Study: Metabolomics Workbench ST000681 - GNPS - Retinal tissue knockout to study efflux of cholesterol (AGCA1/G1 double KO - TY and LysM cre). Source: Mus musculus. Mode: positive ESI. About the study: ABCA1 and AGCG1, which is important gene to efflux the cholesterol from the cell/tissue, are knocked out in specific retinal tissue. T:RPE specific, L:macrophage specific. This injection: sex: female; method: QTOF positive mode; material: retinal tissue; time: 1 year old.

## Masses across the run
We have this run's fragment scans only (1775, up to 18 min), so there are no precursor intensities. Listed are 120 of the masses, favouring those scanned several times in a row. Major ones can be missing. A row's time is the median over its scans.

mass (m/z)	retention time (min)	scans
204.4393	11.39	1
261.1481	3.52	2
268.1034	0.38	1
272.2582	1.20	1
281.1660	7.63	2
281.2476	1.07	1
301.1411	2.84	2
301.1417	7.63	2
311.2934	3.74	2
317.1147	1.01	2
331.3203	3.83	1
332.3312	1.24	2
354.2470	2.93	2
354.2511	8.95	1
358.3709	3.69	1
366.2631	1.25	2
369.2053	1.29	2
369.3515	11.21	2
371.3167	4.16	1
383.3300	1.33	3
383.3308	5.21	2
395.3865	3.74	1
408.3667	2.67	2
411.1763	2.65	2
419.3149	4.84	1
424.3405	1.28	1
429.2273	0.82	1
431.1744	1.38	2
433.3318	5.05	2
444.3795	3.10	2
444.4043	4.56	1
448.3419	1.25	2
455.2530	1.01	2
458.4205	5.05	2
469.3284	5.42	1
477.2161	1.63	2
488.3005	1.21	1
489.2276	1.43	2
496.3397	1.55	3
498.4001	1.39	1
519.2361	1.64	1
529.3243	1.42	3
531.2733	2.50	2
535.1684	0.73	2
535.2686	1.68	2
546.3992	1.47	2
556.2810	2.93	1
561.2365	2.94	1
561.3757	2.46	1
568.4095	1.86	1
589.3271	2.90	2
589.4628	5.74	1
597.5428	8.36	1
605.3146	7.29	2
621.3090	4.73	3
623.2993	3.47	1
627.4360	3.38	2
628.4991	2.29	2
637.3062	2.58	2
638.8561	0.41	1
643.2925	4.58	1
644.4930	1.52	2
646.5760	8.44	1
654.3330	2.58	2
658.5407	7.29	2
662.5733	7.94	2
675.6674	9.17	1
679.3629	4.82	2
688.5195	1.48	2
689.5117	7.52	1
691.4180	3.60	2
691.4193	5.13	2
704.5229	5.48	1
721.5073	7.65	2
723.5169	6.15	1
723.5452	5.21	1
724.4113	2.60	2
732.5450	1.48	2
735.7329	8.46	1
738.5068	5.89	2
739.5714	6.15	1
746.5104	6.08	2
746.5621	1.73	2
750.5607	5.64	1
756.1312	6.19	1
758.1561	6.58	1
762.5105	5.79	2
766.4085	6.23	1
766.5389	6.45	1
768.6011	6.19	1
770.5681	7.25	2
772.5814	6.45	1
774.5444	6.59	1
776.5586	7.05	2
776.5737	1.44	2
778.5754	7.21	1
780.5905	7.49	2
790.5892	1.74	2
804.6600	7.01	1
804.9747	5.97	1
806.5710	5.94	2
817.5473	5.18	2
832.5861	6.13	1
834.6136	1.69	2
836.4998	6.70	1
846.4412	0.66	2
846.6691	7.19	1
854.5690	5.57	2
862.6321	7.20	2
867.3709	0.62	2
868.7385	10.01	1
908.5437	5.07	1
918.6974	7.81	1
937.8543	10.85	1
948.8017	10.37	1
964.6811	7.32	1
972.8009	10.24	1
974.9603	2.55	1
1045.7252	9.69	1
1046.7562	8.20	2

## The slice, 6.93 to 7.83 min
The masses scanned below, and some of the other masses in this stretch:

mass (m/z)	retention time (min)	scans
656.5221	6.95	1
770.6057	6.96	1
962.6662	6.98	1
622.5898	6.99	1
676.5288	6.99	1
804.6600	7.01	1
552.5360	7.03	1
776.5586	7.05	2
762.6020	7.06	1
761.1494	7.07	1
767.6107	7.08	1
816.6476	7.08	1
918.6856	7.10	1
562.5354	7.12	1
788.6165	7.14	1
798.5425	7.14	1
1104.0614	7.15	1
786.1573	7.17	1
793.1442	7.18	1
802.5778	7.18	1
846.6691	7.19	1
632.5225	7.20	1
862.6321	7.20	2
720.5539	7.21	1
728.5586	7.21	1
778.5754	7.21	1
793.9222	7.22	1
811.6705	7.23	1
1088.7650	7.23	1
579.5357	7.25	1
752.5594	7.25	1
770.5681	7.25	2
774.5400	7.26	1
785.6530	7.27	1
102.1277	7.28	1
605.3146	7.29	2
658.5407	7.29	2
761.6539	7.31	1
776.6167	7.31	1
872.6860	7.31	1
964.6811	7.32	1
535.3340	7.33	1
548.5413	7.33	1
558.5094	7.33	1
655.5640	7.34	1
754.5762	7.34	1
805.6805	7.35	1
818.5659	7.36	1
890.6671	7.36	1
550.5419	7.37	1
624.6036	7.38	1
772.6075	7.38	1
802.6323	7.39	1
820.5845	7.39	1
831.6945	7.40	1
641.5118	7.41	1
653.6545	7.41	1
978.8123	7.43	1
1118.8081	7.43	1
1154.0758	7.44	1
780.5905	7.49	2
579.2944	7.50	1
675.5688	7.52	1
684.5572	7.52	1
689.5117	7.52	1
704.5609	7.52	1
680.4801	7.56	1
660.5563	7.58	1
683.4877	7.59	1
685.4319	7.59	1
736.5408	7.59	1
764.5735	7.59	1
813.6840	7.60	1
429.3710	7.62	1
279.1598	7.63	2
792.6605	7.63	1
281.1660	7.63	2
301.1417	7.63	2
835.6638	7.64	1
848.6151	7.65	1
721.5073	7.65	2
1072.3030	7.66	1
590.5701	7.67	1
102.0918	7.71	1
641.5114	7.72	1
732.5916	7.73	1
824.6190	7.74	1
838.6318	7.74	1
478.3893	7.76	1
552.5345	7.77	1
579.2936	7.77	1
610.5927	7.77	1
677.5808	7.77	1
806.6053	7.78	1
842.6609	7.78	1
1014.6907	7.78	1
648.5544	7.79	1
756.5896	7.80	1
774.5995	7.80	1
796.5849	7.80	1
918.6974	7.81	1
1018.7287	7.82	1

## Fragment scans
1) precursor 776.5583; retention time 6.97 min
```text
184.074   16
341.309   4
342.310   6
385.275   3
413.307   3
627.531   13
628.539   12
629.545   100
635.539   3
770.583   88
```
Ion formula probably C45H79NO7P+.
Peak formulas, by exact mass: 184.074 C5H15NO4P+

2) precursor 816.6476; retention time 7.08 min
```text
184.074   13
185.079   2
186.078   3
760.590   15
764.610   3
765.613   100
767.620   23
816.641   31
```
Ion formula probably C46H91NO8P+.

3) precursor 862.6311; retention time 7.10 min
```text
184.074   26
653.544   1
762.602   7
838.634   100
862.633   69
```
Ion formula probably C50H89NO8P+.

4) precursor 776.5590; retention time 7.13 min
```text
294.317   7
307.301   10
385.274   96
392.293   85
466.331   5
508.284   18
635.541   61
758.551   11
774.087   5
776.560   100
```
Tentatively the lipid PE O-40:7 (C45H78NO7P, [M+H]+).
Peak formulas, by exact mass: 294.317 C20H40N+; 307.301 C21H39O+; 392.293 C20H43NO4P+; 508.284 C27H43NO6P+; 635.541 C43H71O3+; 758.551 C45H77NO6P+; 776.560 precursor

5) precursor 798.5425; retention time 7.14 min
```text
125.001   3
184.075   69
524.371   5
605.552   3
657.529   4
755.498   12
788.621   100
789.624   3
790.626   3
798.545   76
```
Composition C45H78NNaO7P+; not identified further. Another ion of the same compound would help confirm this.

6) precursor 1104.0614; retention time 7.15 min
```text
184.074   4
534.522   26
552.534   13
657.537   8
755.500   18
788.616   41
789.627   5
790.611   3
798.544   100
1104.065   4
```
Ion formula probably C70H139N2O6+. Some main peaks are unassigned, so the spectrum may be mixed.

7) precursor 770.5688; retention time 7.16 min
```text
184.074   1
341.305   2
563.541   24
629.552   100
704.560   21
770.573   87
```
PE 38:3, C43H80NO8P, [M+H]+; phosphatidylethanolamine by its class-specific fragments. Only the total of carbons and double bonds is known.
Peak formulas, by exact mass: 563.541 C37H71O3+; 629.552 C41H73O4+; 704.560 C39H79NO7P+; 770.573 precursor

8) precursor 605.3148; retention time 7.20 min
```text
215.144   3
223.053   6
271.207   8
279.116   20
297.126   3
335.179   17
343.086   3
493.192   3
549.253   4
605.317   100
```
[M+H]+ of C33H50O6P2. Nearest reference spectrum Bis (2,4-di-tert-butylphenyl) pentaerythritol diphosphite, CC(C)(C)c1ccc(OP2OCC3(CO2)COP(Oc2ccc(C(C)(C)C)cc2C(C)(C)C)OC3)c(C(C)(C)C)c1; the fit is partial, so an isomer is as likely.
Peak formulas, by exact mass: 215.144 C15H19O+; 223.053 C11H12O3P+; 271.207 C19H27O+; 335.179 C19H28O3P+; 605.317 precursor

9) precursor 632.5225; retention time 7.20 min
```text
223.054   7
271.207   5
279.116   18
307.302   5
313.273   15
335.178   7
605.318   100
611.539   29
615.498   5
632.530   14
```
Composition C39H70NO5+; not identified further. A better scan would help confirm this. Some main peaks are unassigned, so the spectrum may be mixed.

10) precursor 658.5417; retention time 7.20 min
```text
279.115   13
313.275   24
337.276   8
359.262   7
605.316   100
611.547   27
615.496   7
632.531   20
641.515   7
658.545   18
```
Ion formula probably C41H72NO5+. Some main peaks are unassigned, so the spectrum may be mixed.

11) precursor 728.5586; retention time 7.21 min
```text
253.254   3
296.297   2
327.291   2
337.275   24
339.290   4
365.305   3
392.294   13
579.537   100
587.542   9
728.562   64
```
Tentatively the lipid PE O-36:3 (C41H78NO7P, [M+H]+).
Peak formulas, by exact mass: 337.275 C21H37O3+; 339.290 C21H39O3+; 579.537 C37H71O4+; 587.542 C39H71O3+; 728.562 precursor

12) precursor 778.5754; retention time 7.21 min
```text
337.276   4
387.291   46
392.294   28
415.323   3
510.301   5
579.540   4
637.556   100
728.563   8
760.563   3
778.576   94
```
Tentatively the lipid PE O-40:6 (C45H80NO7P, [M+H]+).
Peak formulas, by exact mass: 387.291 C25H39O3+; 510.301 C27H45NO6P+; 637.556 C43H73O3+; 728.563 C41H79NO7P+; 778.576 precursor

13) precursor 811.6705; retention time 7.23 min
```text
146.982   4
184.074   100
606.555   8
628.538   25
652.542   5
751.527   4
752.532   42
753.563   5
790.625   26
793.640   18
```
Likely formula C47H91N2O6P ([M+H]+, ion C47H92N2O6P+). Class: Sphingolipids.
Peak formulas, by exact mass: 184.074 C5H15NO4P+; 652.542 C39H75NO4P+; 793.640 C47H88NO6P+•

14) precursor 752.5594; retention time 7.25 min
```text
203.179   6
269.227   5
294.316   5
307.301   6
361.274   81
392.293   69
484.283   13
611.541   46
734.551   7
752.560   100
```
Composition C43H79NO7P+; not identified further. Class: Glycerophospholipids.
Peak formulas, by exact mass: 203.179 C15H23+; 269.227 C20H29+; 294.316 C20H40N+; 307.301 C21H39O+; 361.274 C23H37O3+; 392.293 C20H43NO4P+; 484.283 C25H43NO6P+; 611.541 C41H71O3+; 734.551 C43H77NO6P+; 752.560 precursor

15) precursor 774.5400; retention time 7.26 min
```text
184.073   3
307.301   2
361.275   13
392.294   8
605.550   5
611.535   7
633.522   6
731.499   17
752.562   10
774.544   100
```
Composition C43H78NNaO7P+; not identified further. Class: Glycerophospholipids. Another ion of the same compound would help confirm this.
Peak formulas, by exact mass: 307.301 C21H39O+; 361.275 C23H37O3+; 633.522 C41H70NaO3+; 731.499 C41H73NaO7P+; 774.544 precursor

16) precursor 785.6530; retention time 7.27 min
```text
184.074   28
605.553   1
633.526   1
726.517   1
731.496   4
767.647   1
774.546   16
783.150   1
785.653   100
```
Fragments are those of a sphingomyelin. Mass fits SM 40:2;O2, C45H89N2O6P, as [M+H]+.
Peak formulas, by exact mass: 184.074 C5H15NO4P+; 785.653 precursor

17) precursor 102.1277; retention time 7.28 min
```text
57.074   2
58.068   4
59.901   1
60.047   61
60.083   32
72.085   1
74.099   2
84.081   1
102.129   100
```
Ion formula probably C6H16N+.

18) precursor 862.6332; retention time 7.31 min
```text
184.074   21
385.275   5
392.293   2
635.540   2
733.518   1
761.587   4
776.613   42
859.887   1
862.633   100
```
phosphatidylcholine; PC 42:6; C50H88NO8P; [M+H]+. Only the total of carbons and double bonds is known.
Peak formulas, by exact mass: 184.074 C5H15NO4P+; 392.293 C20H43NO4P+; 761.587 C46H82O6P+; 862.633 precursor

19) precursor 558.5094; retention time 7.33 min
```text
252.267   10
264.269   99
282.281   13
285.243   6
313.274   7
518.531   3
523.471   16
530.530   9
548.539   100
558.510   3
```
Composition C33H68NO5+; not identified further. A better scan would help confirm this.
Peak formulas, by exact mass: 252.267 C17H34N+; 264.269 C18H34N+; 282.281 C18H36NO+; 285.243 C17H33O3+; 313.274 C19H37O3+; 523.471 C33H63O4+; 558.510 precursor

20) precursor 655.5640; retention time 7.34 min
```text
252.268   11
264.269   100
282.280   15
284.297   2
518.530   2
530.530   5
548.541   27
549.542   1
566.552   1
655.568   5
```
Ion formula probably C38H75N2O6+.
Structure candidates for C38H71NO6 [M+NH4]+, most likely first: 0.09 CCCCCCCCCCCCCC=CC(O)C(COC(=O)CCC(=O)O)NC(=O)CCCCCCCCCCCCCCC; 0.04 CCCCCCCCCCCCCC=CC(O)C(CO)NC(=O)CCCCCCC1C(O)CC(O)C1C=CC(O)CCCCC; 0.87 other
Peak formulas, by exact mass: 252.268 C17H34N+; 264.269 C18H34N+; 282.280 C18H36NO+; 530.530 C36H68NO+; 548.541 C36H70NO2+; 655.568 precursor

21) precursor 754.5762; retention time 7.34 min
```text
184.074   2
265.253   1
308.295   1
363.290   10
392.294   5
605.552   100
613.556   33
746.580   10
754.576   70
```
Ion formula probably C43H81NO7P+.
Peak formulas, by exact mass: 363.290 C23H39O3+; 605.552 C39H73O4+; 613.556 C41H73O3+; 754.576 precursor

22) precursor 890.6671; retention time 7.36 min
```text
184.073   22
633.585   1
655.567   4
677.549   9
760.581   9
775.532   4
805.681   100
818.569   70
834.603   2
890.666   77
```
Ion formula probably C52H93NO8P+.

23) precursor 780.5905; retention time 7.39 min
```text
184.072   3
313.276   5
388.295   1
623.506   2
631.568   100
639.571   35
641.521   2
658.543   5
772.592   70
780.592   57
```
Ion formula probably C45H83NO7P+.
Peak formulas, by exact mass: 313.276 C19H37O3+; 631.568 C41H75O4+; 639.571 C43H75O3+; 780.592 precursor

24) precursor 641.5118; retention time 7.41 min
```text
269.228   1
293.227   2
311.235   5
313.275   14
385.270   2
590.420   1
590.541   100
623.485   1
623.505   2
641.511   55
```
Ion formula probably C41H69O5+. A better scan would help confirm this. Some main peaks are unassigned, so the spectrum may be mixed.

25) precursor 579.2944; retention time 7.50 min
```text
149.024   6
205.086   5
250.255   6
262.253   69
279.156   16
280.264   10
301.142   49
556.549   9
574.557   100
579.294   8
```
Ion formula probably C32H44NaO8+. A better scan would help confirm this. Some main peaks are unassigned, so the spectrum may be mixed.

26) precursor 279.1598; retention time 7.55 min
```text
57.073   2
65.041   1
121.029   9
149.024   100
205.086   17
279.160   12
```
Likely formula C16H22O4 ([M+H]+, ion C16H23O4+).
Peak formulas, by exact mass: 121.029 C7H5O2+; 149.024 C8H5O3+; 205.086 C12H13O3+; 279.160 precursor

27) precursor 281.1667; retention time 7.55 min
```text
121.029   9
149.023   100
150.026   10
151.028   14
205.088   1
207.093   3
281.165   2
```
Likely formula C16H22O4 ([M+H]+, ion C16H23O4+). What was isolated is the M+2 isotope of that ion.

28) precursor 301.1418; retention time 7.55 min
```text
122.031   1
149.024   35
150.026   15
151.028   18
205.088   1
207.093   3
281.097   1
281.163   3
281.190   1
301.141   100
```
Likely formula C16H22O4 ([M+Na]+, ion C16H22NaO4+).
Peak formulas, by exact mass: 149.024 C8H5O3+; 301.141 precursor

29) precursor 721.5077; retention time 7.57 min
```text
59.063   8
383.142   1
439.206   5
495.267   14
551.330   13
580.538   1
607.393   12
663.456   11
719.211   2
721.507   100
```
Ion formula probably C44H70N2O4P+. Another ion of the same compound would help confirm this.
Peak formulas, by exact mass: 439.206 C26H32O4P+; 495.267 C30H40O4P+; 551.330 C34H48O4P+; 607.393 C38H56O4P+; 663.456 C42H64O4P+; 721.507 precursor

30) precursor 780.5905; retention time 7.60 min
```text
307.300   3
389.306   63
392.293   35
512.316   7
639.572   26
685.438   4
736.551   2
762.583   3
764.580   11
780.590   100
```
Tentatively the lipid PE O-40:5 (C45H82NO7P, [M+H]+).
Peak formulas, by exact mass: 307.300 C21H39O+; 389.306 C25H41O3+; 512.316 C27H47NO6P+; 639.572 C43H75O3+; 762.583 C45H81NO6P+; 780.590 precursor

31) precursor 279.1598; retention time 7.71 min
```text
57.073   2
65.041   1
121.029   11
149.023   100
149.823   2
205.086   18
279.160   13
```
Likely formula C16H22O4 ([M+H]+, ion C16H23O4+).
Structure candidates for C16H22O4 [M+H]+, most likely first: 0.44 Octyl hydrogen phthalate, CCCCCCCCOC(=O)c1ccccc1C(=O)O; 0.11 Dibutyl phthalate, CCCCOC(=O)c1ccccc1C(=O)OCCCC; 0.04 Butyl isobutyl phthalate, CCCCOC(=O)c1ccccc1C(=O)OCC(C)C; 0.04 Diisobutyl phthalate, CC(C)COC(=O)c1ccccc1C(=O)OCC(C)C; 0.37 other
Peak formulas, by exact mass: 121.029 C7H5O2+; 149.023 C8H5O3+; 205.086 C12H13O3+; 279.160 precursor

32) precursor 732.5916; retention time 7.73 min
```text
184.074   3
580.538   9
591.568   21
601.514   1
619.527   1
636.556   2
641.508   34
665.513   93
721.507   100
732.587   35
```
Composition C41H83NO7P+; not identified further.

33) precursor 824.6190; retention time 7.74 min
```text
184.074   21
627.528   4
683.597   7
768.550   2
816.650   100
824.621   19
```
Ion formula probably C47H87NO8P+. Some main peaks are unassigned, so the spectrum may be mixed.

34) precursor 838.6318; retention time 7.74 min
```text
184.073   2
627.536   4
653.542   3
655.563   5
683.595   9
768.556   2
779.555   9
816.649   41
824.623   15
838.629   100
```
Ion formula probably C46H90NNaO8P+.

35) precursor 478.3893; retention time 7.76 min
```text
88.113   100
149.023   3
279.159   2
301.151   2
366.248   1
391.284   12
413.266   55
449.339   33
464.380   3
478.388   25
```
Ion formula probably C29H52NO4+. A better scan would help confirm this.
Peak formulas, by exact mass: 88.113 C5H14N+; 391.284 C24H39O4+; 478.388 precursor

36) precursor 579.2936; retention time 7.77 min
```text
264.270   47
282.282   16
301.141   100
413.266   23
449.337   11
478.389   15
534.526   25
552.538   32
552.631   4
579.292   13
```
Ion formula probably C32H44NaO8+.

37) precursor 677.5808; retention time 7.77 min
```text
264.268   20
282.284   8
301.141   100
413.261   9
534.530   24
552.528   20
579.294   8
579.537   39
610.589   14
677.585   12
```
Ion formula probably C41H77N2O5+. Another ion of the same compound would help confirm this.

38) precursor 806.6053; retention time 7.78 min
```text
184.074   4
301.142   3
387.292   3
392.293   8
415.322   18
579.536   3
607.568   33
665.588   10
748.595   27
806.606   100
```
Ion formula probably C47H85NO7P+.
Peak formulas, by exact mass: 184.074 C5H15NO4P+; 392.293 C20H43NO4P+; 415.322 C27H43O3+; 579.536 C37H71O4+; 607.568 C39H75O4+; 665.588 C45H77O3+; 806.606 precursor

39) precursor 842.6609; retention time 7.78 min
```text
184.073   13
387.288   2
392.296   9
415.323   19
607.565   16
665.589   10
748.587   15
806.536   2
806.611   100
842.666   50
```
Ion formula probably C48H93NO8P+. A better scan would help confirm this.

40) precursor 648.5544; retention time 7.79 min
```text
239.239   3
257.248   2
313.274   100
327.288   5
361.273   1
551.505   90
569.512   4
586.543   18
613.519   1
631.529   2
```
Ion formula probably C40H74NO5+.
Peak formulas, by exact mass: 313.274 C19H37O3+; 551.505 C35H67O4+

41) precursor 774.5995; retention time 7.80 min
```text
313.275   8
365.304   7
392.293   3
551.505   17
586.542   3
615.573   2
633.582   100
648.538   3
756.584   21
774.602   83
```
phosphatidylethanolamine; PE 38:1; C43H84NO8P; [M+H]+.
Peak formulas, by exact mass: 313.275 C19H37O3+; 365.304 C23H41O3+; 551.505 C35H67O4+; 633.582 C41H77O4+; 774.602 precursor

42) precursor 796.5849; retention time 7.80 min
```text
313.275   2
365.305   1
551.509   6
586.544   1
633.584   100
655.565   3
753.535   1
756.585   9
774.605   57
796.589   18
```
Comes out with scan 41, and the two masses fit one molecule, C43H84NO8P, as [M+H]+ there and [M+Na]+ here. The ion is then C43H84NNaO8P+.
Peak formulas, by exact mass: 551.509 C35H67O4+; 796.589 precursor

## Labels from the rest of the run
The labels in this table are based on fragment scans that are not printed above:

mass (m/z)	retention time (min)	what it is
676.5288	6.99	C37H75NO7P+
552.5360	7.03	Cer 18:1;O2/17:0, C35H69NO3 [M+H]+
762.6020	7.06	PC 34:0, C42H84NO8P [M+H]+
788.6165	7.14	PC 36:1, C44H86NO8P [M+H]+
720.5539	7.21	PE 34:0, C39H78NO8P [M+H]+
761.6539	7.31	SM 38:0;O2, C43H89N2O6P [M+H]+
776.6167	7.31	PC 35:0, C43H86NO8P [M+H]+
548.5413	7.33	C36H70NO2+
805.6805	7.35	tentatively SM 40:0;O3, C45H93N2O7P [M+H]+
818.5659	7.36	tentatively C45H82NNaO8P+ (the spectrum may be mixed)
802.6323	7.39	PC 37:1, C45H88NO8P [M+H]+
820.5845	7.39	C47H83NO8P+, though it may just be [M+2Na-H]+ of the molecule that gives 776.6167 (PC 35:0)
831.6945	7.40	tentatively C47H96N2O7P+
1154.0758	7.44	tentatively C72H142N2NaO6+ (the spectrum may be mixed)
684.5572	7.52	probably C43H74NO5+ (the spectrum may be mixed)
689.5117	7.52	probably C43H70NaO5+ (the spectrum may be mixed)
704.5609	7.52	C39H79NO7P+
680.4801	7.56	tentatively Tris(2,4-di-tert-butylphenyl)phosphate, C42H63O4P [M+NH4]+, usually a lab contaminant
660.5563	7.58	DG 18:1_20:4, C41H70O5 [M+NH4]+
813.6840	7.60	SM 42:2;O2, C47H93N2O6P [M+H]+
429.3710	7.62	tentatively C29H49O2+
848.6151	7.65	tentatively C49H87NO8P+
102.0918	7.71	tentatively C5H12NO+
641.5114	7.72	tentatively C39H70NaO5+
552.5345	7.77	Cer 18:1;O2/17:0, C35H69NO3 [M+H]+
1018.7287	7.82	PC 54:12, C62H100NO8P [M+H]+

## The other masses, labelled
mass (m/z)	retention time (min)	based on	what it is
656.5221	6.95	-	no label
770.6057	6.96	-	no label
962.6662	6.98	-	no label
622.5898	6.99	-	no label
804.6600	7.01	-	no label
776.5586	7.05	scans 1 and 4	tentatively PE O-40:7, C45H78NO7P [M+H]+
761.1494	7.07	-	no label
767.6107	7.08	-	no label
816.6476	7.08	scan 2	tentatively C46H91NO8P+
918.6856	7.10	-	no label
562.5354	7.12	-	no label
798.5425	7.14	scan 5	probably C45H78NNaO7P+
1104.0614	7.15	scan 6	tentatively C70H139N2O6+ (the spectrum may be mixed)
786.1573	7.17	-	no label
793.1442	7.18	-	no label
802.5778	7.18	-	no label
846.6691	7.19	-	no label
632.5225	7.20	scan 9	probably C39H70NO5+ (the spectrum may be mixed)
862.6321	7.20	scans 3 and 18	PC 42:6, C50H88NO8P [M+H]+
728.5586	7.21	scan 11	tentatively PE O-36:3, C41H78NO7P [M+H]+
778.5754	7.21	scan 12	tentatively PE O-40:6, C45H80NO7P [M+H]+
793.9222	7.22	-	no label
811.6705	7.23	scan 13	probably C47H91N2O6P [M+H]+
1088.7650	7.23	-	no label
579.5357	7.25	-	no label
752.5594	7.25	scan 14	C43H79NO7P+
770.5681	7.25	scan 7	PE 38:3, C43H80NO8P [M+H]+
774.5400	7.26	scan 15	probably C43H78NNaO7P+
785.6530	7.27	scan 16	SM 40:2;O2, C45H89N2O6P [M+H]+
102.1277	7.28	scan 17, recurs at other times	tentatively C6H16N+ (perhaps background, or a peak's tail)
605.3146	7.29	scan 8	tentatively Bis (2,4-di-tert-butylphenyl) pentaerythritol diphosphite or an isomer, C33H50O6P2 [M+H]+, usually a lab contaminant
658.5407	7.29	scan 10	tentatively C41H72NO5+ (the spectrum may be mixed)
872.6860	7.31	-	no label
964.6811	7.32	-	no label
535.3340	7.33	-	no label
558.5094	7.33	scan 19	probably C33H68NO5+
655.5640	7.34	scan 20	tentatively C38H75N2O6+
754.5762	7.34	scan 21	tentatively C43H81NO7P+
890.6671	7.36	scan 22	tentatively C52H93NO8P+
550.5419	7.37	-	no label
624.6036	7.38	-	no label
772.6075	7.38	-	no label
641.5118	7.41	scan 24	tentatively C41H69O5+ (the spectrum may be mixed)
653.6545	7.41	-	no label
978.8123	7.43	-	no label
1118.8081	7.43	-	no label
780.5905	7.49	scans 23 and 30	tentatively PE O-40:5, C45H82NO7P [M+H]+
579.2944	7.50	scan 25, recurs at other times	tentatively C32H44NaO8+ (the spectrum may be mixed) (perhaps background, or a peak's tail)
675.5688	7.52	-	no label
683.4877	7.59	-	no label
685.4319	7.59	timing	probably [M+Na]+ of the molecule that gives 680.4801 (tentatively Tris(2,4-di-tert-butylphenyl)phosphate), usually a lab contaminant
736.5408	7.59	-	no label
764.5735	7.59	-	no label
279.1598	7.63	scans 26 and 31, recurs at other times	probably C16H22O4 [M+H]+ (perhaps background, or a peak's tail)
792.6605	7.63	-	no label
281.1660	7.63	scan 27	perhaps an isotope peak of C16H23O4+
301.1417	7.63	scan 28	probably C16H22O4 [M+Na]+
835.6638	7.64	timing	probably [M+Na]+ of the molecule that gives 813.6840 (SM 42:2;O2)
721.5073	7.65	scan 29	tentatively C44H70N2O4P+
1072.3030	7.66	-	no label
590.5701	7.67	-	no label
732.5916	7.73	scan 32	probably C41H83NO7P+
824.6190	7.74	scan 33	tentatively C47H87NO8P+ (the spectrum may be mixed)
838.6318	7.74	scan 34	tentatively C46H90NNaO8P+
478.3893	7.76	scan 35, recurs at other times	tentatively C29H52NO4+ (perhaps background, or a peak's tail)
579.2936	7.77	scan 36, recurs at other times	tentatively C32H44NaO8+ (perhaps background, or a peak's tail)
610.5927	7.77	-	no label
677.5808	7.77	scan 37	tentatively C41H77N2O5+
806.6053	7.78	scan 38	tentatively C47H85NO7P+
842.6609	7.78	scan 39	tentatively C48H93NO8P+
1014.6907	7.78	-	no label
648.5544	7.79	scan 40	tentatively C40H74NO5+
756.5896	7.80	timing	probably [M+H-H2O]+ of the molecule that gives 774.5995 (PE 38:1)
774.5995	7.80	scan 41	PE 38:1, C43H84NO8P [M+H]+
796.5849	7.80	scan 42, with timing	probably [M+Na]+ of the molecule that gives 774.5995 (PE 38:1)
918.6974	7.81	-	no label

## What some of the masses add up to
- At 7.56 min, 2 masses probably come from one molecule, tentatively Tris(2,4-di-tert-butylphenyl)phosphate (C42H63O4P), usually a lab contaminant: 680.4801 [M+NH4]+ and 685.4319 [M+Na]+.
- At 7.60 min, 2 masses probably come from one molecule, SM 42:2;O2 (C47H93N2O6P): 813.6840 [M+H]+ and 835.6638 [M+Na]+.
- At 7.80 min, 3 masses probably come from one molecule, PE 38:1 (C43H84NO8P): 774.5995 [M+H]+, 796.5849 [M+Na]+ and 756.5896 [M+H-H2O]+.